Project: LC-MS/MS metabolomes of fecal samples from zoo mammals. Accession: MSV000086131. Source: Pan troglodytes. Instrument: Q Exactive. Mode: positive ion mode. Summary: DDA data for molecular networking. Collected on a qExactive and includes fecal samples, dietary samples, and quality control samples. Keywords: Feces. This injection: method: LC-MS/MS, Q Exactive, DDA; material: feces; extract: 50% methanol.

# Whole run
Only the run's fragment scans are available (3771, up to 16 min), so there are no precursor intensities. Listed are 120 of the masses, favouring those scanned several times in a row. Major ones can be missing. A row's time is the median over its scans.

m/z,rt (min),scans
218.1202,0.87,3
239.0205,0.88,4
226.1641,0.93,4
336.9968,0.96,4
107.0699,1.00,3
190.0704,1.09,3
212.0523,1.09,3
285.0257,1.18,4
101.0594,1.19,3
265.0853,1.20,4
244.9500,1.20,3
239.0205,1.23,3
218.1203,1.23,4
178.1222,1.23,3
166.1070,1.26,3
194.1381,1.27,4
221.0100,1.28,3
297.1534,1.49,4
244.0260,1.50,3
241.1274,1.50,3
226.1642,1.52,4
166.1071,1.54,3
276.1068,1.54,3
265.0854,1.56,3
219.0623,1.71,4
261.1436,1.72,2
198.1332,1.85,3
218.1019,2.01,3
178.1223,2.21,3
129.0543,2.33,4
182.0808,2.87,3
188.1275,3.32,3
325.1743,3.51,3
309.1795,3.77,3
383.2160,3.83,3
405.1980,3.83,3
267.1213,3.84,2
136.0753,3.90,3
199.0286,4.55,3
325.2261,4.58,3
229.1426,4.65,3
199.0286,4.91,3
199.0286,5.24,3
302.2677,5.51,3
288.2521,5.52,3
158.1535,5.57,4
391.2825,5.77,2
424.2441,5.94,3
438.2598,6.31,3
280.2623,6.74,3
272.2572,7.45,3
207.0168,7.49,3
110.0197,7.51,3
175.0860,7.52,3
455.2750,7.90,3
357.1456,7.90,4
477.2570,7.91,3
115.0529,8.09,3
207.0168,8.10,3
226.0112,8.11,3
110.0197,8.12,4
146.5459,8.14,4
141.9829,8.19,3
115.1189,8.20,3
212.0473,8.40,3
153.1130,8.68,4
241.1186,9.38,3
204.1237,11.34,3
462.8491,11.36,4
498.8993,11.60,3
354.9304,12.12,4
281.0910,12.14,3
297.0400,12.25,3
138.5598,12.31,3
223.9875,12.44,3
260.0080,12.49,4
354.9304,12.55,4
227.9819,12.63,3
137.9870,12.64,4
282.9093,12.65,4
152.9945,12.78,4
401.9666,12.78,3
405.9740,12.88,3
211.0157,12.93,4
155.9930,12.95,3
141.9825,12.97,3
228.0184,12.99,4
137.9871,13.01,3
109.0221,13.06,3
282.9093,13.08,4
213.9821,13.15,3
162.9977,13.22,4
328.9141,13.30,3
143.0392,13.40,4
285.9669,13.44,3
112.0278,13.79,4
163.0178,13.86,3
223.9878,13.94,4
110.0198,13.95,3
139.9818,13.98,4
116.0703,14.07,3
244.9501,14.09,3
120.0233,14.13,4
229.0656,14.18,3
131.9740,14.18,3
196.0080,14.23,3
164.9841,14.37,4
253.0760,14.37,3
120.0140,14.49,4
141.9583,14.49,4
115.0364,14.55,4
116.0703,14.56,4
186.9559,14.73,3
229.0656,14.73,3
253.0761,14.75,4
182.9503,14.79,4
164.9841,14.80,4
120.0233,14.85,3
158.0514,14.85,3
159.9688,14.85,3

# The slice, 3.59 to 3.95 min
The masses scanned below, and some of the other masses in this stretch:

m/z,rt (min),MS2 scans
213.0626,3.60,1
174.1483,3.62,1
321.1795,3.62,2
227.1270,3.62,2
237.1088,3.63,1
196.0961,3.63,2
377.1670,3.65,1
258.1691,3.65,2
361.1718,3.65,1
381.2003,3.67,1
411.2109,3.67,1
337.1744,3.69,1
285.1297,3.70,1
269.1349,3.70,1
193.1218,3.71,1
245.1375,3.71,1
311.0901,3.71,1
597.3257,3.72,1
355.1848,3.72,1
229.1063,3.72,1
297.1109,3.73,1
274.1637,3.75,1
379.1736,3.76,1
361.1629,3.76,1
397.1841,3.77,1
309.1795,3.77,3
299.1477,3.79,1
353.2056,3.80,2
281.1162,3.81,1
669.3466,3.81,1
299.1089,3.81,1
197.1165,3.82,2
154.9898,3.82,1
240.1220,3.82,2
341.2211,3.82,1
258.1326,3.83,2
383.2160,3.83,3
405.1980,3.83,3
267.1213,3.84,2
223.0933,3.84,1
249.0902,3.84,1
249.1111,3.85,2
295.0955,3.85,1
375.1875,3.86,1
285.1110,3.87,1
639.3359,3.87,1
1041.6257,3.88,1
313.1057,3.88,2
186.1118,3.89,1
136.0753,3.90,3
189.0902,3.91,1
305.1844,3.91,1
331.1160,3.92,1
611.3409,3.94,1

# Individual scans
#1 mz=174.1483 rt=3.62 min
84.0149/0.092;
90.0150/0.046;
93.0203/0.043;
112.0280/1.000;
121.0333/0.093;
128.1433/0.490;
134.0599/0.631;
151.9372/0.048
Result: The ion is C9H20NO2+. Some main peaks are unassigned, so the spectrum may be mixed.

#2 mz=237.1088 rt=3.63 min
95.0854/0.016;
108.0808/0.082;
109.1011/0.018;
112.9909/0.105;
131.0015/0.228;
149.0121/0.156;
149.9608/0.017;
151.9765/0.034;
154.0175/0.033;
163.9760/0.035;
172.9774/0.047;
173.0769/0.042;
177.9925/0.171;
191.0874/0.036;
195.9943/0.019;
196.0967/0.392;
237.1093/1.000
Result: The ion is C11H18NaO4+. This ion alone may not settle the call. Some main peaks are unassigned, so the spectrum may be mixed.

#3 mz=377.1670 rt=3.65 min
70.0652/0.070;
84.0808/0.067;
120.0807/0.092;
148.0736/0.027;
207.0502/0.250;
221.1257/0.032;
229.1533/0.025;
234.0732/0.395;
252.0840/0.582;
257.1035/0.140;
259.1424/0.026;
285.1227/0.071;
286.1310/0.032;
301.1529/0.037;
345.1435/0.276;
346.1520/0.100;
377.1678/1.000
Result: Best ion formula, uncertain: C17H26N2NaO6+. Estimated probability 0.51.
Assigned peaks: 70.0652 C4H8N+; 84.0808 C5H10N+; 120.0807 C8H10N+; 148.0736 C7H11NNaO+; 207.0502 C8H10NNaO4+•; 221.1257 C10H18N2NaO2+; 234.0732 C10H13NNaO4+; 252.0840 C10H15NNaO5+; 259.1424 C13H20N2NaO2+; 285.1227 C16H17N2O3+; 301.1529 C15H22N2NaO3+ loss of C2H4O3; 377.1678 C17H26N2NaO6+ (precursor)

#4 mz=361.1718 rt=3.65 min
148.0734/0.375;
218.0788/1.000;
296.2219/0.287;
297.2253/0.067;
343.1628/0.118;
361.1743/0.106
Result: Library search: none. Formula candidates: C17H26N2NaO5+ 0.36. Losses from the precursor: H2O to 343.1628.

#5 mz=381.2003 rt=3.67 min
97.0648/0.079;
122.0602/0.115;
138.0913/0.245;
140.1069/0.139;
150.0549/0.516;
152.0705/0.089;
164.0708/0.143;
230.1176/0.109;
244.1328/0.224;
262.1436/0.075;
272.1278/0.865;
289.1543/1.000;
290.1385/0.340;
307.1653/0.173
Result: Likely formula C19H28N2O6 ([M+H]+, ion C19H29N2O6+). Estimated probability 0.71.
Assigned peaks: 97.0648 C6H9O+; 122.0602 C7H8NO+; 138.0913 C8H12NO+; 140.1069 C8H14NO+; 150.0549 C8H8NO2+; 152.0705 C8H10NO2+; 164.0708 C9H10NO2+; 230.1176 C14H16NO2+; 244.1328 C15H18NO2+; 262.1436 C15H20NO3+; 272.1278 C16H18NO3+; 289.1543 C16H21N2O3+ loss of C3H8O3; 290.1385 C16H20NO4+ loss of C3H9NO2; 307.1653 C16H23N2O4+ loss of C3H6O2

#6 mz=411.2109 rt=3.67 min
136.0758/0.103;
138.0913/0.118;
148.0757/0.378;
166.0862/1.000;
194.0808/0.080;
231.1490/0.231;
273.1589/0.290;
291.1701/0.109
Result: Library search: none. Formula candidates: C20H31N2O7+ 0.61. Under C20H31N2O7+: peaks explained: 291.1701 C16H23N2O3+, 273.1589 C16H21N2O2+, 231.1490 C14H19N2O+, 194.0808 C10H12NO3+, 166.0862 C9H12NO2+, 148.0757 C9H10NO+, 138.0913 C8H12NO+, 136.0758 C8H10NO+. Losses from the precursor: C6H12O6 to 231.1490.

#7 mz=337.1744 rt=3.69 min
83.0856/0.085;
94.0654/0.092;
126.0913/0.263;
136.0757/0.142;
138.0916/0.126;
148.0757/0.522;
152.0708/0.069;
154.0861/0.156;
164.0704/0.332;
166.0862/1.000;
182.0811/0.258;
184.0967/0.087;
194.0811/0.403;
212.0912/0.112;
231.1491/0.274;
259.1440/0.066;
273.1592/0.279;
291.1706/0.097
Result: Likely formula C17H24N2O5 ([M+H]+, ion C17H25N2O5+). Estimated probability 0.84.
Assigned peaks: 83.0856 C6H11+; 94.0654 C6H8N+; 126.0913 C7H12NO+; 136.0757 C8H10NO+; 138.0916 C8H12NO+; 148.0757 C9H10NO+; 152.0708 C8H10NO2+; 154.0861 C8H12NO2+; 164.0704 C9H10NO2+; 166.0862 C9H12NO2+; 182.0811 C9H12NO3+; 184.0967 C9H14NO3+; 194.0811 C10H12NO3+; 212.0912 C10H14NO4+; 231.1491 C14H19N2O+; 259.1440 C15H19N2O2+ loss of C2H6O3; 273.1592 C16H21N2O2+ loss of CH2O2 + H2O; 291.1706 C16H23N2O3+ loss of CH2O2

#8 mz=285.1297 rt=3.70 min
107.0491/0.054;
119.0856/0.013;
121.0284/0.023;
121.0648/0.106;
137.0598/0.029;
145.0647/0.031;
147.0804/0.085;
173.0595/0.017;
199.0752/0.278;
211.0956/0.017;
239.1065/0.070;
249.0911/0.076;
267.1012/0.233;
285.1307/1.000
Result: Probably not a sample metabolite as such: calcium adduct ion, CaC12H25N2OS+. Estimated probability 0.51.

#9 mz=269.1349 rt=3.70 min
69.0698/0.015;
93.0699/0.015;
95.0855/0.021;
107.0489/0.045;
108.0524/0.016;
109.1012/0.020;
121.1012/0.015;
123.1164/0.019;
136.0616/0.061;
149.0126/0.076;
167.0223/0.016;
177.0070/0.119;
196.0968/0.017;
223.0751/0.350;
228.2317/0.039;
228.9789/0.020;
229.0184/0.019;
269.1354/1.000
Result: Best ion formula, uncertain: C12H22NaO5+. This spectrum alone may not be enough to confirm it.

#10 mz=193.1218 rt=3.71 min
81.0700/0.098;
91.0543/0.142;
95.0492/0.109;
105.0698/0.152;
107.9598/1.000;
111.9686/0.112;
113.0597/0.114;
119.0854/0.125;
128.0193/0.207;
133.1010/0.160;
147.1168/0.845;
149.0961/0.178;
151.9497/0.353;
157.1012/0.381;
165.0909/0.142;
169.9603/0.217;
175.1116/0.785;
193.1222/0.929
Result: The ion is C12H17O2+. Estimated probability 1.00.
Assigned peaks: 81.0700 C6H9+; 91.0543 C7H7+; 95.0492 C6H7O+ loss of C6H10O; 105.0698 C8H9+ loss of C4H8O2; 113.0597 C6H9O2+ loss of C6H8; 119.0854 C9H11+ loss of C3H6O2; 133.1010 C10H13+ loss of C2H4O2; 147.1168 C11H15+ loss of CH2O2; 149.0961 C10H13O+ loss of C2H4O; 157.1012 C12H13+ loss of 2 H2O; 165.0909 C10H13O2+ loss of C2H4; 175.1116 C12H15O+ loss of H2O; 193.1222 C12H17O2+ (precursor)

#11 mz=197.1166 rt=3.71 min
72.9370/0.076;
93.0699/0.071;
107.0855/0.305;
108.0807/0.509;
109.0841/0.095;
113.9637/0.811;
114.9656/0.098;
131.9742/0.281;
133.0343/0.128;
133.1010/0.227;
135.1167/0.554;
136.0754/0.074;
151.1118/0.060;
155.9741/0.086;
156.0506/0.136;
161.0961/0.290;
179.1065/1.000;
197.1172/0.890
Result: Tentatively Loliolide, CC1(C)CC(O)CC2(C)OC(=O)C=C12 (C11H16O3, [M+H]+). Estimated probability 0.70. Class: Benzofurans.
Assigned peaks: 93.0699 C7H9+; 107.0855 C8H11+ loss of C3H6O3; 133.1010 C10H13+ loss of CH2O2 + H2O; 135.1167 C10H15+ loss of CH2O3; 151.1118 C10H15O+ loss of CH2O2; 161.0961 C11H13O+ loss of 2 H2O; 179.1065 C11H15O2+ loss of H2O; 197.1172 C11H17O3+ (precursor)
Ranked candidates for C11H16O3 [M+H]+: Loliolide, CC1(C)CC(O)CC2(C)OC(=O)C=C12 (0.70); 8-hydroxy-5,5-dimethyl-4-oxatricyclo[5.2.1.02,6]decan-3-one, CC1(C)OC(=O)C2C3CC(O)C(C3)C21 (0.04); something else (0.26)

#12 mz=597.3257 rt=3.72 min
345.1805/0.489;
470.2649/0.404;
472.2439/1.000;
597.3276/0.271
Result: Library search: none. Formula candidates: C32H45N4O7+ 0.27.

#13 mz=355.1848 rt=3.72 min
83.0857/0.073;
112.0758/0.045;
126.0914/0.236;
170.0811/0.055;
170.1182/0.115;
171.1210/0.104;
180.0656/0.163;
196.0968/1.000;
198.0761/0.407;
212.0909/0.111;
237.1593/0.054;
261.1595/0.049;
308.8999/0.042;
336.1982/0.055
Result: Best ion formula, uncertain: C17H27N2O6+. This ion alone may not settle the call. Estimated probability 0.82.
Assigned peaks: 83.0857 C6H11+; 112.0758 C6H10NO+; 126.0914 C7H12NO+; 170.0811 C8H12NO3+; 170.1182 C9H16NO2+; 180.0656 C9H10NO3+; 196.0968 C10H14NO3+; 198.0761 C9H12NO4+; 212.0909 C10H14NO4+; 237.1593 C13H21N2O2+; 261.1595 C15H21N2O2+ loss of C2H6O4

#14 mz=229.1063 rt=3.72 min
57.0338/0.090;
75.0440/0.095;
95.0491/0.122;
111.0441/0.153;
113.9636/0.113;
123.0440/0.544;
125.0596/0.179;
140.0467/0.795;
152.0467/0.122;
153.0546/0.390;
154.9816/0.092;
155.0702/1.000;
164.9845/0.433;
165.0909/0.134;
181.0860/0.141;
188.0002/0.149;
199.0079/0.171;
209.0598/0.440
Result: Likely formula C11H16O5 ([M+H]+, ion C11H17O5+). Estimated probability 0.99.
Assigned peaks: 57.0338 C3H5O+; 75.0440 C3H7O2+; 95.0491 C6H7O+; 111.0441 C6H7O2+; 123.0440 C7H7O2+; 125.0596 C7H9O2+; 140.0467 C7H8O3+•; 152.0467 C8H8O3+•; 153.0546 C8H9O3+ loss of C3H8O2; 155.0702 C8H11O3+ loss of C3H6O2; 165.0909 C10H13O2+ loss of CH2O2 + H2O; 181.0860 C10H13O3+ loss of CH4O2
Ranked candidates for C11H16O5 [M+H]+: 3-(2,6-dimethoxyphenoxy)propane-1,2-diol, COc1cccc(OC)c1OCC(O)CO (0.48); 3-(2,3-dimethoxyphenoxy)propane-1,2-diol, COc1cccc(OCC(O)CO)c1OC (0.05); something else (0.47)

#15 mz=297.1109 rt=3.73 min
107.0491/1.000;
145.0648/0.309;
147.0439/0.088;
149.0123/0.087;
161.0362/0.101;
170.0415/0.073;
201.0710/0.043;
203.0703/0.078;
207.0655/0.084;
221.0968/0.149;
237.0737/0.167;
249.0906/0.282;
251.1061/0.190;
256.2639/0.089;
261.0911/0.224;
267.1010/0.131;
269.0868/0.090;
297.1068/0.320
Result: The ion is C18H17O4+. Estimated probability 1.00.
Assigned peaks: 107.0491 C7H7O+; 145.0648 C10H9O+; 147.0439 C9H7O2+; 203.0703 C12H11O3+ loss of C6H6O; 207.0655 C11H11O4+ loss of C7H6; 221.0968 C16H13O+ loss of C2H4O3; 249.0906 C17H13O2+ loss of CH4O2; 251.1061 C17H15O2+ loss of CH2O2; 261.0911 C18H13O2+ loss of 2 H2O; 267.1010 C17H15O3+ loss of CH2O

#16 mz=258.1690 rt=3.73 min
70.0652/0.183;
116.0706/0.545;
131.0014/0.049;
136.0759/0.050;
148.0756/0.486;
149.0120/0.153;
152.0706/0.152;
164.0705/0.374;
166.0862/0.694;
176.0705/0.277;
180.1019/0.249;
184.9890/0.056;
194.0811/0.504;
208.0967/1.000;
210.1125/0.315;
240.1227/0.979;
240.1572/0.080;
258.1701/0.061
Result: Best ion formula, uncertain: C13H24NO4+. Some main peaks are unassigned, so the spectrum may be mixed.

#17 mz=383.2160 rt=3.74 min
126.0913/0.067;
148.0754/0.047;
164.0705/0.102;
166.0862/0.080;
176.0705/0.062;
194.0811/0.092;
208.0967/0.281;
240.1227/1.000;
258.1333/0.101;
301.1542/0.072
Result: Best ion formula, uncertain: C19H31N2O6+. Estimated probability 0.68.
Assigned peaks: 126.0913 C7H12NO+; 148.0754 C9H10NO+; 164.0705 C9H10NO2+; 166.0862 C9H12NO2+; 176.0705 C10H10NO2+; 194.0811 C10H12NO3+; 208.0967 C11H14NO3+; 240.1227 C12H18NO4+; 258.1333 C12H20NO5+; 301.1542 C17H21N2O3+

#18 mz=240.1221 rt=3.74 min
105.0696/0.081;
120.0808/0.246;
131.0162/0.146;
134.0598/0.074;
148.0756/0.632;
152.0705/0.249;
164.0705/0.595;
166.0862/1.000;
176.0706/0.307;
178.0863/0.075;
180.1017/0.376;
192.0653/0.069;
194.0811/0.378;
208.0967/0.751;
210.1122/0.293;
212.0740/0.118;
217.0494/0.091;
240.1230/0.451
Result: The ion is C12H18NO4+. Estimated probability 1.00.
Assigned peaks: 105.0696 C8H9+; 120.0808 C8H10N+; 134.0598 C8H8NO+; 148.0756 C9H10NO+ loss of C3H8O3; 152.0705 C8H10NO2+ loss of C4H8O2; 164.0705 C9H10NO2+ loss of C3H8O2; 166.0862 C9H12NO2+ loss of C3H6O2; 176.0706 C10H10NO2+; 178.0863 C10H12NO2+ loss of C2H6O2; 180.1017 C10H14NO2+ loss of C2H4O2; 192.0653 C10H10NO3+; 194.0811 C10H12NO3+ loss of C2H6O; 208.0967 C11H14NO3+ loss of CH4O; 210.1122 C11H16NO3+ loss of CH2O; 240.1230 C12H18NO4+ (precursor)

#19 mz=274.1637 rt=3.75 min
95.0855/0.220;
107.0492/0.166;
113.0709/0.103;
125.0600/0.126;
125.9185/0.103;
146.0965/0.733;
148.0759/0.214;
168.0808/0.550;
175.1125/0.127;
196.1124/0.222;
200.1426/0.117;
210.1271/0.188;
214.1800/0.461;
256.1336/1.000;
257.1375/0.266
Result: Best ion formula, uncertain: C13H24NO5+. This scan alone may not settle the call.

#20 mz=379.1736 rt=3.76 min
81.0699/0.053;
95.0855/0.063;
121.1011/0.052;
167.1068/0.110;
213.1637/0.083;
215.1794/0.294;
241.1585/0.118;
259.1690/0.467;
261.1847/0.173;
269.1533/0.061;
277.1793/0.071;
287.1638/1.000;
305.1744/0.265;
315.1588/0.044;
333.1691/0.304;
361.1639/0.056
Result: Likely formula C20H26O7 ([M+H]+, ion C20H27O7+). Estimated probability 0.86.
Assigned peaks: 81.0699 C6H9+; 95.0855 C7H11+; 121.1011 C9H13+; 167.1068 C10H15O2+; 213.1637 C16H21+; 215.1794 C16H23+; 241.1585 C17H21O+; 259.1690 C17H23O2+; 261.1847 C17H25O2+; 269.1533 C18H21O2+; 277.1793 C17H25O3+; 287.1638 C18H23O3+ loss of C2H4O4; 305.1744 C18H25O4+ loss of C2H2O3; 315.1588 C19H23O4+ loss of CH2O2 + H2O; 333.1691 C19H25O5+ loss of CH2O2; 361.1639 C20H25O6+ loss of H2O
Ranked candidates for C20H26O7 [M+H]+: gibberellin A17, C=C1CC23CC1(O)CCC2C1(C(=O)O)CCCC(C)(C(=O)O)C1C3C(=O)O (0.08); Viburspiran, CCCCCC1C2C(=O)OC(=O)C23CCC12C(=O)OC(=O)C2CC(C)C3O (0.08); something else (0.84)

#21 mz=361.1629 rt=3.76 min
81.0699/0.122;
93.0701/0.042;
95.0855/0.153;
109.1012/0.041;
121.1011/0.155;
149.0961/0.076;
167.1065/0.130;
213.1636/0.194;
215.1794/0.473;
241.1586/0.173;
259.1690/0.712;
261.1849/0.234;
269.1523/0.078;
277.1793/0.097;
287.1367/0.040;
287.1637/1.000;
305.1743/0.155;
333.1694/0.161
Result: Comes out with scan 20, and the two masses fit one molecule, C20H26O7, as [M+H]+ there and [M+H-H2O]+ here. That would make the ion C20H25O6+.
Assigned peaks: 81.0699 C6H9+; 93.0701 C7H9+; 95.0855 C7H11+; 109.1012 C8H13+; 121.1011 C9H13+; 149.0961 C10H13O+; 167.1065 C10H15O2+; 213.1636 C16H21+; 215.1794 C16H23+; 241.1586 C17H21O+; 259.1690 C17H23O2+; 261.1849 C17H25O2+ loss of C3O4; 277.1793 C17H25O3+ loss of C3O3; 287.1637 C18H23O3+ loss of C2H2O3; 305.1743 C18H25O4+ loss of C2O2; 333.1694 C19H25O5+ loss of CO

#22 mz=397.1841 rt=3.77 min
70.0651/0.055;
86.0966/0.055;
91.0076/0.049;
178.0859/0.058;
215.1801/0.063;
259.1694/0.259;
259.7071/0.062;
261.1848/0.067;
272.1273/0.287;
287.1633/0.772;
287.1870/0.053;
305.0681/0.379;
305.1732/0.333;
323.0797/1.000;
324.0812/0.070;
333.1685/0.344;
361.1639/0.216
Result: The ion is C20H29O8+. This scan alone may not settle the call.

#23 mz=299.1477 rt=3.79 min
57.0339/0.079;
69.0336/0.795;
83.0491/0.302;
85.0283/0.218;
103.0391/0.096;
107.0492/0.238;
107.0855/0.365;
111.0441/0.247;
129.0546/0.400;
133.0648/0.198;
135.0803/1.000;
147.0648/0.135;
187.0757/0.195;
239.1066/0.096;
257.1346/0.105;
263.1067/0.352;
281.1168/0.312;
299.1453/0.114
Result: Likely formula C15H22O6 ([M+H]+, ion C15H23O6+). Estimated probability 0.95.
Assigned peaks: 57.0339 C3H5O+; 69.0336 C4H5O+; 83.0491 C5H7O+; 85.0283 C4H5O2+; 103.0391 C4H7O3+; 107.0492 C7H7O+; 107.0855 C8H11+; 111.0441 C6H7O2+; 129.0546 C6H9O3+; 133.0648 C9H9O+; 135.0803 C9H11O+; 147.0648 C6H11O4+; 187.0757 C12H11O2+; 299.1453 C15H23O6+ (precursor)
Ranked candidates for C15H22O6 [M+H]+: Cc1ccc(C2OCC(O)C(C(O)C(O)CO)O2)cc1C (0.14); Cc1ccc(C2OC(CO)C(O)C(C(O)CO)O2)cc1C (0.11); Cc1ccc(C2OCC(O)C(C(O)C(O)CO)O2)c(C)c1 (0.05); something else (0.70)

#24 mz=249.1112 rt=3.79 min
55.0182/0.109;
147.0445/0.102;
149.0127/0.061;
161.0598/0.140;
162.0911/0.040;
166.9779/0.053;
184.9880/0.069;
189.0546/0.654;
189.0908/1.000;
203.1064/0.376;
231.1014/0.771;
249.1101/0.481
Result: The ion is C14H17O4+. Estimated probability 1.00.
Assigned peaks: 55.0182 C3H3O+; 147.0445 C9H7O2+; 161.0598 C10H9O2+ loss of C4H8O2; 189.0546 C11H9O3+ loss of C3H8O; 189.0908 C12H13O2+ loss of C2H4O2; 203.1064 C13H15O2+ loss of CH2O2; 231.1014 C14H15O3+ loss of H2O; 249.1101 C14H17O4+ (precursor)

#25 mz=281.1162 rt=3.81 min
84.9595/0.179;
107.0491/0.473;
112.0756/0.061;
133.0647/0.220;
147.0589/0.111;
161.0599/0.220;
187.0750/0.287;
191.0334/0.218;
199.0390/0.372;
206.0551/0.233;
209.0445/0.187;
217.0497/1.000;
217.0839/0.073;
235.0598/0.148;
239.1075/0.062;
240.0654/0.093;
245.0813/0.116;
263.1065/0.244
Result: The ion is C18H17O3+.

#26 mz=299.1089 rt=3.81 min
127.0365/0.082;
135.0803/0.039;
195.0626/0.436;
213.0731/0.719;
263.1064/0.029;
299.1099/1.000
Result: [M+Na]+ of C12H20O7, probably 3R-[3R-(3R-Hydroxybutyryloxy)-butyryloxy)buteric acid, CC(O)CC(=O)OC(C)CC(=O)OC(C)CC(=O)O. Estimated probability 0.71.
Assigned peaks: 127.0365 C4H8NaO3+; 135.0803 C9H11O+; 195.0626 C8H12NaO4+; 213.0731 C8H14NaO5+ loss of C4H6O2; 299.1099 C12H20NaO7+ (precursor)
Ranked candidates for C12H20O7 [M+Na]+: 3R-[3R-(3R-Hydroxybutyryloxy)-butyryloxy)buteric acid, CC(O)CC(=O)OC(C)CC(=O)OC(C)CC(=O)O (0.71); something else (0.29)

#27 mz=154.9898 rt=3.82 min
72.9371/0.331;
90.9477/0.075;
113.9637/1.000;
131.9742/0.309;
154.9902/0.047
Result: Reads as inorganic or metal-containing ion. Estimated probability 0.80.

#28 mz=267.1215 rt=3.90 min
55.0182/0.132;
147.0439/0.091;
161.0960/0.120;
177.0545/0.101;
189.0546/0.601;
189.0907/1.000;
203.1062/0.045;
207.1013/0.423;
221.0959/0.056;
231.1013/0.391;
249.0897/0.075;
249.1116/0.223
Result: The ion is C14H19O5+. Estimated probability 0.99.
Assigned peaks: 55.0182 C3H3O+; 147.0439 C9H7O2+; 161.0960 C11H13O+; 177.0545 C10H9O3+ loss of C4H10O2; 189.0546 C11H9O3+; 189.0907 C12H13O2+ loss of C2H6O3; 203.1062 C13H15O2+ loss of CH2O2 + H2O; 207.1013 C12H15O3+ loss of C2H4O2; 231.1013 C14H15O3+ loss of 2 H2O; 249.1116 C14H17O4+ loss of H2O

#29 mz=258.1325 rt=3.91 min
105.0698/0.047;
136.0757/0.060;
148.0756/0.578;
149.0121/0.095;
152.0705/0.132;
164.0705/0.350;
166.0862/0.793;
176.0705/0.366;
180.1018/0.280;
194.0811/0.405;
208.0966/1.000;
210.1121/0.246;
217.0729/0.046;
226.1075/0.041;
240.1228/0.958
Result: Likely formula C12H19NO5 ([M+H]+, ion C12H20NO5+). Estimated probability 0.97.
Assigned peaks: 105.0698 C8H9+; 136.0757 C8H10NO+; 148.0756 C9H10NO+; 152.0705 C8H10NO2+; 164.0705 C9H10NO2+; 166.0862 C9H12NO2+ loss of C3H8O3; 176.0705 C10H10NO2+; 180.1018 C10H14NO2+ loss of C2H6O3; 194.0811 C10H12NO3+; 208.0966 C11H14NO3+; 210.1121 C11H16NO3+ loss of CH4O2; 226.1075 C11H16NO4+ loss of CH4O; 240.1228 C12H18NO4+ loss of H2O

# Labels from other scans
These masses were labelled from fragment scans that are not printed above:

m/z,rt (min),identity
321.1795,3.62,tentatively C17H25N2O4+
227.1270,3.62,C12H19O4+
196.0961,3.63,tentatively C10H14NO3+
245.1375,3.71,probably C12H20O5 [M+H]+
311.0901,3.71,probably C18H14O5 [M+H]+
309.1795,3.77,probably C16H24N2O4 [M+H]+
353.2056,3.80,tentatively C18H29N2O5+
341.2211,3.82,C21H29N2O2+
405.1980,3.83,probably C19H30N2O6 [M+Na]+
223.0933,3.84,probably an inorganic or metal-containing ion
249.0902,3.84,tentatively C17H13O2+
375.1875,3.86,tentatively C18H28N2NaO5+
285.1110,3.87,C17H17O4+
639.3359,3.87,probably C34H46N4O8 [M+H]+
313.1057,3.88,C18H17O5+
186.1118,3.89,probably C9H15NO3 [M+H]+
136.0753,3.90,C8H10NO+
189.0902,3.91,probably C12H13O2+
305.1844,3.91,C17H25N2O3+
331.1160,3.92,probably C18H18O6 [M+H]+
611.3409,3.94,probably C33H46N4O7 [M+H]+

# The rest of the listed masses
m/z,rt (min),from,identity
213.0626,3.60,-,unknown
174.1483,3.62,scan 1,probably C9H20NO2+ (the spectrum may be mixed)
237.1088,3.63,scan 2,probably C11H18NaO4+ (the spectrum may be mixed)
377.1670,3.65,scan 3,tentatively C17H26N2NaO6+
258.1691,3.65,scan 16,tentatively C13H24NO4+ (the spectrum may be mixed)
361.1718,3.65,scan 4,unknown
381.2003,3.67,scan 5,probably C19H28N2O6 [M+H]+
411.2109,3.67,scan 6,unknown
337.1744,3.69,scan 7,probably C17H24N2O5 [M+H]+
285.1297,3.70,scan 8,probably a calcium adduct ion
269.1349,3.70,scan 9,tentatively C12H22NaO5+
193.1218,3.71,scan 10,C12H17O2+
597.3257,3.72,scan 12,unknown
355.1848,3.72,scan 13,tentatively C17H27N2O6+
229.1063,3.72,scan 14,probably C11H16O5 [M+H]+
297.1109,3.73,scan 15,C18H17O4+
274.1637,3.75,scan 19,tentatively C13H24NO5+
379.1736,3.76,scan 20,probably C20H26O7 [M+H]+
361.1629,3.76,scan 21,C20H25O6+
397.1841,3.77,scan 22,probably C20H29O8+
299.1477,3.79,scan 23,probably C15H22O6 [M+H]+
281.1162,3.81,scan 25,probably C18H17O3+
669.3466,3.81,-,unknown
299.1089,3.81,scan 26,"likely 3R-[3R-(3R-Hydroxybutyryloxy)-butyryloxy)buteric acid, C12H20O7 [M+Na]+"
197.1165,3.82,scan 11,"tentatively Loliolide, C11H16O3 [M+H]+"
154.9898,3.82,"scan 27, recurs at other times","probably an inorganic or metal-containing ion (perhaps background, or a peak's tail)"
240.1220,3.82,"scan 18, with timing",probably [M+H-H2O]+ of the molecule that gives 258.1326 (C12H19NO5)
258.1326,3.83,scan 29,probably C12H19NO5 [M+H]+
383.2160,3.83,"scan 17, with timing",probably [M+H]+ of the molecule that gives 405.1980 (C19H30N2O6)
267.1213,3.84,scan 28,C14H19O5+
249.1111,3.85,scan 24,C14H17O4+
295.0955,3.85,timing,probably [M+H-2H2O]+ of the molecule that gives 331.1160 (C18H18O6)
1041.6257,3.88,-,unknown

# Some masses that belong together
- At 3.83 min, 2 masses probably come from one molecule, C12H19NO5: 258.1326 [M+H]+ and 240.1220 [M+H-H2O]+.
- At 3.83 min, 2 masses probably come from one molecule, C19H30N2O6: 405.1980 [M+Na]+ and 383.2160 [M+H]+.
- At 3.92 min, 2 masses probably come from one molecule, C18H18O6: 331.1160 [M+H]+ and 295.0955 [M+H-2H2O]+.